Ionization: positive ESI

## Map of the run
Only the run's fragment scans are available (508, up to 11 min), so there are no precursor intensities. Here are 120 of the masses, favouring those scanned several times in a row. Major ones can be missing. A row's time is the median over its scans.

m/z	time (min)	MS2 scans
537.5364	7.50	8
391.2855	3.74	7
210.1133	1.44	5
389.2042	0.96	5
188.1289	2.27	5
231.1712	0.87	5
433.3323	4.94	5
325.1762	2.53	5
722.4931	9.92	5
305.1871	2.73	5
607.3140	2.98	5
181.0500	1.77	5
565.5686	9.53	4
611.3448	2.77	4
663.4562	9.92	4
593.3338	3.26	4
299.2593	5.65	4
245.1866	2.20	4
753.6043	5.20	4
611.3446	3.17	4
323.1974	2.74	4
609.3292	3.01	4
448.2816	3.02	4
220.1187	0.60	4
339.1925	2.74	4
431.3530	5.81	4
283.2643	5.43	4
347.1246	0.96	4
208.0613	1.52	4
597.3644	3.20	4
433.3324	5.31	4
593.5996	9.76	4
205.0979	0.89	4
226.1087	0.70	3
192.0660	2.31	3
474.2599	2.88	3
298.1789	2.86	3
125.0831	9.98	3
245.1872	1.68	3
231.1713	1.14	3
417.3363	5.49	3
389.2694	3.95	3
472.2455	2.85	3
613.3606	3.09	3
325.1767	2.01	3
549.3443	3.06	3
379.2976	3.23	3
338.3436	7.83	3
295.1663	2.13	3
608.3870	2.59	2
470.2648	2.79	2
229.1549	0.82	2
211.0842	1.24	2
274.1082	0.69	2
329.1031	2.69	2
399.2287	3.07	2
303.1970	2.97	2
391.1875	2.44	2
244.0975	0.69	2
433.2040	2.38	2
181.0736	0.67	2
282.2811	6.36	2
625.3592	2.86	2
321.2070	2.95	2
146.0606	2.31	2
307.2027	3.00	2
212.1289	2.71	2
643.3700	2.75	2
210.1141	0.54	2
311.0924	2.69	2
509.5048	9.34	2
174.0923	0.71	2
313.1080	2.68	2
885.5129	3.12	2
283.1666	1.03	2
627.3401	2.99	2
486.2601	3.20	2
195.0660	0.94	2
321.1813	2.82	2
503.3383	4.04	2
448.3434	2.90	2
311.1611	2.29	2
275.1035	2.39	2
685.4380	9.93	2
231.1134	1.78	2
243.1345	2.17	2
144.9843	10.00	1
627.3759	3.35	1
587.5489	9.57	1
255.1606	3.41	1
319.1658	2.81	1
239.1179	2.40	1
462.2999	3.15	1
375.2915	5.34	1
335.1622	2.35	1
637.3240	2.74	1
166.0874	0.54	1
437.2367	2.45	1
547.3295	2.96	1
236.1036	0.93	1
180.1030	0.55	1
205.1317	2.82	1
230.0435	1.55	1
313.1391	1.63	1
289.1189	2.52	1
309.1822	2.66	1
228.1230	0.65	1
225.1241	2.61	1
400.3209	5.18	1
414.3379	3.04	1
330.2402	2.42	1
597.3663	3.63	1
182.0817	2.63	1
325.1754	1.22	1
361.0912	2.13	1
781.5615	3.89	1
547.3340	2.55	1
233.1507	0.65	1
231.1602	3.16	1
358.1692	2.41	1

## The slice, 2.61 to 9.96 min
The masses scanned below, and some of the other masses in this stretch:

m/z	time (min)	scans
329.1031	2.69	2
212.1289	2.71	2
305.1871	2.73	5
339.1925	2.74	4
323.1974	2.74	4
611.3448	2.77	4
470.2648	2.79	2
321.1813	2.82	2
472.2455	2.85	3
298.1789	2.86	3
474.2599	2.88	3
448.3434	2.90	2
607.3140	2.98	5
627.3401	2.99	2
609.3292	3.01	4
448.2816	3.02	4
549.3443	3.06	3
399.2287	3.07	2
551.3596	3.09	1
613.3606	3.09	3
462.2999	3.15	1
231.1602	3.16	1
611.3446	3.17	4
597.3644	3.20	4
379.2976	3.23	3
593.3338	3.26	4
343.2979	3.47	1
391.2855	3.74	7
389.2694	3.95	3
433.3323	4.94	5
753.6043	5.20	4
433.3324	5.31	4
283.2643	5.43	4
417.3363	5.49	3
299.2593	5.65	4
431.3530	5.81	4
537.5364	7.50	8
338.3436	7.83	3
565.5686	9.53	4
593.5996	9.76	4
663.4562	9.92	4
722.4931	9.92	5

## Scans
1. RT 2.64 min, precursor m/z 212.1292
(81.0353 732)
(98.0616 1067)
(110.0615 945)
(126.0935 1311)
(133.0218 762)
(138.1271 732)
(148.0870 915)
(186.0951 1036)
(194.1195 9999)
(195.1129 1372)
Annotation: Best ion formula, uncertain: C11H18NO3+. This scan alone may not settle the call.

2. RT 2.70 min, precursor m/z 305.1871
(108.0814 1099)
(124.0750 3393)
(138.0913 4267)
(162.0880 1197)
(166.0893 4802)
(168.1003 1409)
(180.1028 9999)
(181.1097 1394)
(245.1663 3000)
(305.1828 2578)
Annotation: Composition C17H25N2O3+; not identified further. Confidence 0.98.
Peak assignments:
108.0814 C7H10N+ (loss of C10H15NO3)
124.0750 C7H10NO+ (loss of C10H15NO2)
138.0913 C8H12NO+ (loss of C9H13NO2)
180.1028 C10H14NO2+ (loss of C7H11NO)
181.1097 C10H15NO2+•
245.1663 C15H21N2O+ (loss of C2H4O2)
305.1828 C17H25N2O3+ precursor

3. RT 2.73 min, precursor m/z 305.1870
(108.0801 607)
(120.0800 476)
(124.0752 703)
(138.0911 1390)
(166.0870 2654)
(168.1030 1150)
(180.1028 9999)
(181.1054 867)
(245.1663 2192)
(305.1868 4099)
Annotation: Composition C17H25N2O3+; not identified further. Confidence 0.98.
Peak assignments:
108.0801 C7H10N+ (loss of C10H15NO3)
120.0800 C8H10N+ (loss of C9H15NO3)
124.0752 C7H10NO+ (loss of C10H15NO2)
138.0911 C8H12NO+ (loss of C9H13NO2)
166.0870 C9H12NO2+ (loss of C8H13NO)
180.1028 C10H14NO2+ (loss of C7H11NO)
305.1868 C17H25N2O3+ precursor

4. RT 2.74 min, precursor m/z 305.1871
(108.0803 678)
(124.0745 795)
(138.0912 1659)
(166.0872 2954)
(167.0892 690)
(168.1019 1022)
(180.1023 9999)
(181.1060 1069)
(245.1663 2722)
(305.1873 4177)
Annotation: Composition C17H25N2O3+; not identified further. Confidence 0.98.
Peak assignments:
108.0803 C7H10N+ (loss of C10H15NO3)
124.0745 C7H10NO+ (loss of C10H15NO2)
138.0912 C8H12NO+ (loss of C9H13NO2)
166.0872 C9H12NO2+ (loss of C8H13NO)
168.1019 C9H14NO2+ (loss of C8H11NO)
180.1023 C10H14NO2+ (loss of C7H11NO)
305.1873 C17H25N2O3+ precursor

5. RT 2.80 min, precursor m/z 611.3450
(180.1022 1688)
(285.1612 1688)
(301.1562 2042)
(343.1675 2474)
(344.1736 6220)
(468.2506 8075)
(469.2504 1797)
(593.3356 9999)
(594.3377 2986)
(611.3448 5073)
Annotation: C33H47N4O7+; most likely C33H46N4O7 as [M+H]+. No structure assigned. Confidence 0.95. Class: Tetrapyrroles and derivatives.
Structure candidates for C33H46N4O7 [M+H]+, most likely first:
CCC1C(C=C2NC(Cc3[nH]c(CC4NC(=O)C(C(C)O)=C4C)c(C)c3CCC(=O)O)=C(CCC(=O)O)C2C)NC(=O)C1C 6%
CC=C1C(O)NC(Cc2[nH]c(C=c3[nH]c(=C(O)C4NC(=O)C(C)C4CC)c(C)c3CCC(=O)O)c(CCC(=O)O)c2C)C1C 6%
something else 88%
Peak assignments:
180.1022 C10H14NO2+
285.1612 C17H21N2O2+
344.1736 C22H22N3O+
469.2504 C30H33N2O3+
593.3356 C33H45N4O6+ (loss of H2O)
611.3448 C33H47N4O7+ precursor

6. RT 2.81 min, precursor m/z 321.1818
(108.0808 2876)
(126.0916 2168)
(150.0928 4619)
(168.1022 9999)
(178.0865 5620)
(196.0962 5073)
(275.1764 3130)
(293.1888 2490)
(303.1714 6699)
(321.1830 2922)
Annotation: C17H25N2O4+; most likely C17H24N2O4 as [M+H]+. No structure assigned. Confidence 0.91.
Peak assignments:
108.0808 C7H10N+
126.0916 C7H12NO+ (loss of C10H13NO3)
168.1022 C9H14NO2+ (loss of C8H11NO2)
178.0865 C10H12NO2+ (loss of C7H13NO2)
196.0962 C10H14NO3+ (loss of C7H11NO)
275.1764 C16H23N2O2+ (loss of CH2O2)
303.1714 C17H23N2O3+ (loss of H2O)
321.1830 C17H25N2O4+ precursor

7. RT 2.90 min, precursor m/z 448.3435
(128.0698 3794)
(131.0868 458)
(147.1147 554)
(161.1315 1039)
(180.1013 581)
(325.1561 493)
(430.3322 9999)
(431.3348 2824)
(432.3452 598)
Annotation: Composition C27H46NO4+; not identified further. Confidence 0.96.
Peak assignments:
128.0698 C6H10NO2+
161.1315 C12H17+
180.1013 C10H14NO2+
430.3322 C27H44NO3+ (loss of H2O)

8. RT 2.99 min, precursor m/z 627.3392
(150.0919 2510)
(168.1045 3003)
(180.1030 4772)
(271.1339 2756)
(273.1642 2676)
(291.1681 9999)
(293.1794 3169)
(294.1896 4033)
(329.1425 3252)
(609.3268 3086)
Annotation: C33H47N4O8+; most likely C33H46N4O8 as [M+H]+. No structure assigned. This scan alone may not settle the call. Confidence 0.87.
Peak assignments:
150.0919 C9H12NO+
271.1339 C17H19O3+
273.1642 C21H21+
294.1896 C13H28NO6+
329.1425 C22H19NO2+•
609.3268 C33H45N4O7+ (loss of H2O)

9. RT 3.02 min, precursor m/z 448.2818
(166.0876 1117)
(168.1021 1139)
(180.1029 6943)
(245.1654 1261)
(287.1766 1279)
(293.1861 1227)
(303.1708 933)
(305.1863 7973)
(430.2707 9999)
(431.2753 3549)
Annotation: Composition C24H38N3O5+; not identified further. Confidence 0.93. Class: Tetrapyrroles and derivatives.
Peak assignments:
168.1021 C9H14NO2+
180.1029 C10H14NO2+
245.1654 C15H21N2O+
287.1766 C17H23N2O2+ (loss of C7H15NO3)
293.1861 C16H25N2O3+ (loss of C8H13NO2)
303.1708 C17H23N2O3+ (loss of C7H15NO2)
305.1863 C17H25N2O3+ (loss of C7H13NO2)
430.2707 C24H36N3O4+ (loss of H2O)

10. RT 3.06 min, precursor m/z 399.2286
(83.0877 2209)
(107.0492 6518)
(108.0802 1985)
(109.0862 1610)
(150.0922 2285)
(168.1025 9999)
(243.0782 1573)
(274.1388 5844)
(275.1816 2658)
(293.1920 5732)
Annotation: Fragments with one fitting formula: 150.0922 C9H12NO+, 108.0802 C7H10N+.

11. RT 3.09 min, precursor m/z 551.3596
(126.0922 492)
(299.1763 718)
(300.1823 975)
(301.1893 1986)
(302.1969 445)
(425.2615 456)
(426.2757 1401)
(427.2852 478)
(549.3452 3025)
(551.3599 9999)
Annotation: Fragments with one fitting formula: 126.0922 C7H12NO+.

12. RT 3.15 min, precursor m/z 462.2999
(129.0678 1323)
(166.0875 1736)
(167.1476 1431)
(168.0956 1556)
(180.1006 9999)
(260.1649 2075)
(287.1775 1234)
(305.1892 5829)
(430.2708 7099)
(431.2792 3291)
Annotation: Unknown.

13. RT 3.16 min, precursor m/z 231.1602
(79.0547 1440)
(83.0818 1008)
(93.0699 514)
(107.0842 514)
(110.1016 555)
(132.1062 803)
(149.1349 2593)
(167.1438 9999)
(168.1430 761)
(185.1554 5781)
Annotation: C12H23O4+; most likely C12H22O4 as [M+H]+. No structure assigned. This scan alone may not settle the call. Confidence 0.91.
Peak assignments:
79.0547 C6H7+
93.0699 C7H9+
167.1438 C11H19O+ (loss of CH2O2 + H2O)

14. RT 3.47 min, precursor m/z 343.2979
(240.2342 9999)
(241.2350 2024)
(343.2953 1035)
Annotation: Composition C19H39N2O3+; not identified further. This scan alone may not settle the call.

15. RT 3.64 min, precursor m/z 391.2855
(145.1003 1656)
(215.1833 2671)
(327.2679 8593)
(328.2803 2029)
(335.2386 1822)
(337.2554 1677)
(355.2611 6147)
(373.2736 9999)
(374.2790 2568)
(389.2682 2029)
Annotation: Composition C24H39O4+; not identified further. Confidence 0.99.
Peak assignments:
145.1003 C11H13+
327.2679 C23H35O+ (loss of CH2O2 + H2O)
355.2611 C24H35O2+ (loss of 2 H2O)
373.2736 C24H37O3+ (loss of H2O)

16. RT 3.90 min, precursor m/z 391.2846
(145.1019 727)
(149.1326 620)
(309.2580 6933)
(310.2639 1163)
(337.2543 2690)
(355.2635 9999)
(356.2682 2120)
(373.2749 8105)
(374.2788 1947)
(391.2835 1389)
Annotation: C24H38O4, seen as [M+H]+. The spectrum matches 12-Ketolithocholic acid, CC(CCC(=O)O)C1CCC2C3CCC4CC(O)CCC4(C)C3CC(=O)C12C (MSI level 2). Belongs to Steroids and steroid derivatives.
Peak assignments:
145.1019 C11H13+
149.1326 C11H17+
309.2580 C23H33+
337.2543 C24H33O+ (loss of 3 H2O)
355.2635 C24H35O2+ (loss of 2 H2O)
373.2749 C24H37O3+ (loss of H2O)
391.2835 C24H39O4+ precursor

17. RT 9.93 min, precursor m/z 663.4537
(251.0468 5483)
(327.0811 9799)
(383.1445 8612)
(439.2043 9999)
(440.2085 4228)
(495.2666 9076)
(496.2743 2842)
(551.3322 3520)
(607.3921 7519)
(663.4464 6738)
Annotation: Level 3: C42H63O4P | [M+H]+ | Tris(2,4-di-tert-butylphenyl)phosphate or isomer | CC(C)(C)c1ccc(OP(=O)(Oc2ccc(C(C)(C)C)cc2C(C)(C)C)Oc2ccc(C(C)(C)C)cc2C(C)(C)C)c(C(C)(C)C)c1. Belongs to Organic phosphoric acids and derivatives.
Peak assignments:
439.2043 C26H32O4P+
495.2666 C30H40O4P+ (loss of C12H24)
496.2743 C30H41O4P+•
607.3921 C38H56O4P+ (loss of C4H8)
663.4464 C42H64O4P+ precursor

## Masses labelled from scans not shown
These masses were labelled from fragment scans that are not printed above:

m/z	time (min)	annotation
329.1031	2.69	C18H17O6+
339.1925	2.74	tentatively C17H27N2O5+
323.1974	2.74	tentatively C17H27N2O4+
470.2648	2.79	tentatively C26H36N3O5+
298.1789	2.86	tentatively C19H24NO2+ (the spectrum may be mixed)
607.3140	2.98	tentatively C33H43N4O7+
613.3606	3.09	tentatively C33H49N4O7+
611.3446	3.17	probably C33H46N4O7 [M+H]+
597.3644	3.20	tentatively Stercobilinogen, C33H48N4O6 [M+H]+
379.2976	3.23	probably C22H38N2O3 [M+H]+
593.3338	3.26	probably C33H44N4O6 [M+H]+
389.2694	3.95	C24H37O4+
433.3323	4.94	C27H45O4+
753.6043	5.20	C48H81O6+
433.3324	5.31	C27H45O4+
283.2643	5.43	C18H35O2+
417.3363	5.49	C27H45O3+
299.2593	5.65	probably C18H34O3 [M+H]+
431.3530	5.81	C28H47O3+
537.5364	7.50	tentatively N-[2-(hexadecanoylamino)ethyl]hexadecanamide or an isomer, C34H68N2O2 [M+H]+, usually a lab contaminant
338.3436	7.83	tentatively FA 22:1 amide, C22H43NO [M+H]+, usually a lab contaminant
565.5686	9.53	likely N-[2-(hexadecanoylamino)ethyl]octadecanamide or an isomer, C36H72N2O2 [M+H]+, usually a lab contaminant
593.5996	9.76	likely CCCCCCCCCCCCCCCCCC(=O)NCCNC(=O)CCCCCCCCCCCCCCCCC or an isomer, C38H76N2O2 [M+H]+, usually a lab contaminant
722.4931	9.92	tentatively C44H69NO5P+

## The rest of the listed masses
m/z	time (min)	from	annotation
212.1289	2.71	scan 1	tentatively C11H18NO3+
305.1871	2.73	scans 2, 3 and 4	C17H25N2O3+
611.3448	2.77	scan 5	probably C33H46N4O7 [M+H]+
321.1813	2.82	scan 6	probably C17H24N2O4 [M+H]+
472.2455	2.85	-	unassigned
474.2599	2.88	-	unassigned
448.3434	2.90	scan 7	C27H46NO4+
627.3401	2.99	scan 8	probably C33H46N4O8 [M+H]+
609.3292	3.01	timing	probably [M+H-H2O]+ of the molecule that gives 627.3401 (C33H46N4O8)
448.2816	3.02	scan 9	C24H38N3O5+
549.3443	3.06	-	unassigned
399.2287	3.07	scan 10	unassigned
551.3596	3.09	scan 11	unassigned
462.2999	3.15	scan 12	unassigned
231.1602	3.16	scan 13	probably C12H22O4 [M+H]+
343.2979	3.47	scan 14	probably C19H39N2O3+
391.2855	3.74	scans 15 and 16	putatively 12-Ketolithocholic acid, C24H38O4 [M+H]+
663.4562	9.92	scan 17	tentatively Tris(2,4-di-tert-butylphenyl)phosphate or an isomer, C42H63O4P [M+H]+, usually a lab contaminant

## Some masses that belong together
- At 2.99 min, 2 masses probably come from one molecule, C33H46N4O8: 627.3401 [M+H]+ and 609.3292 [M+H-H2O]+.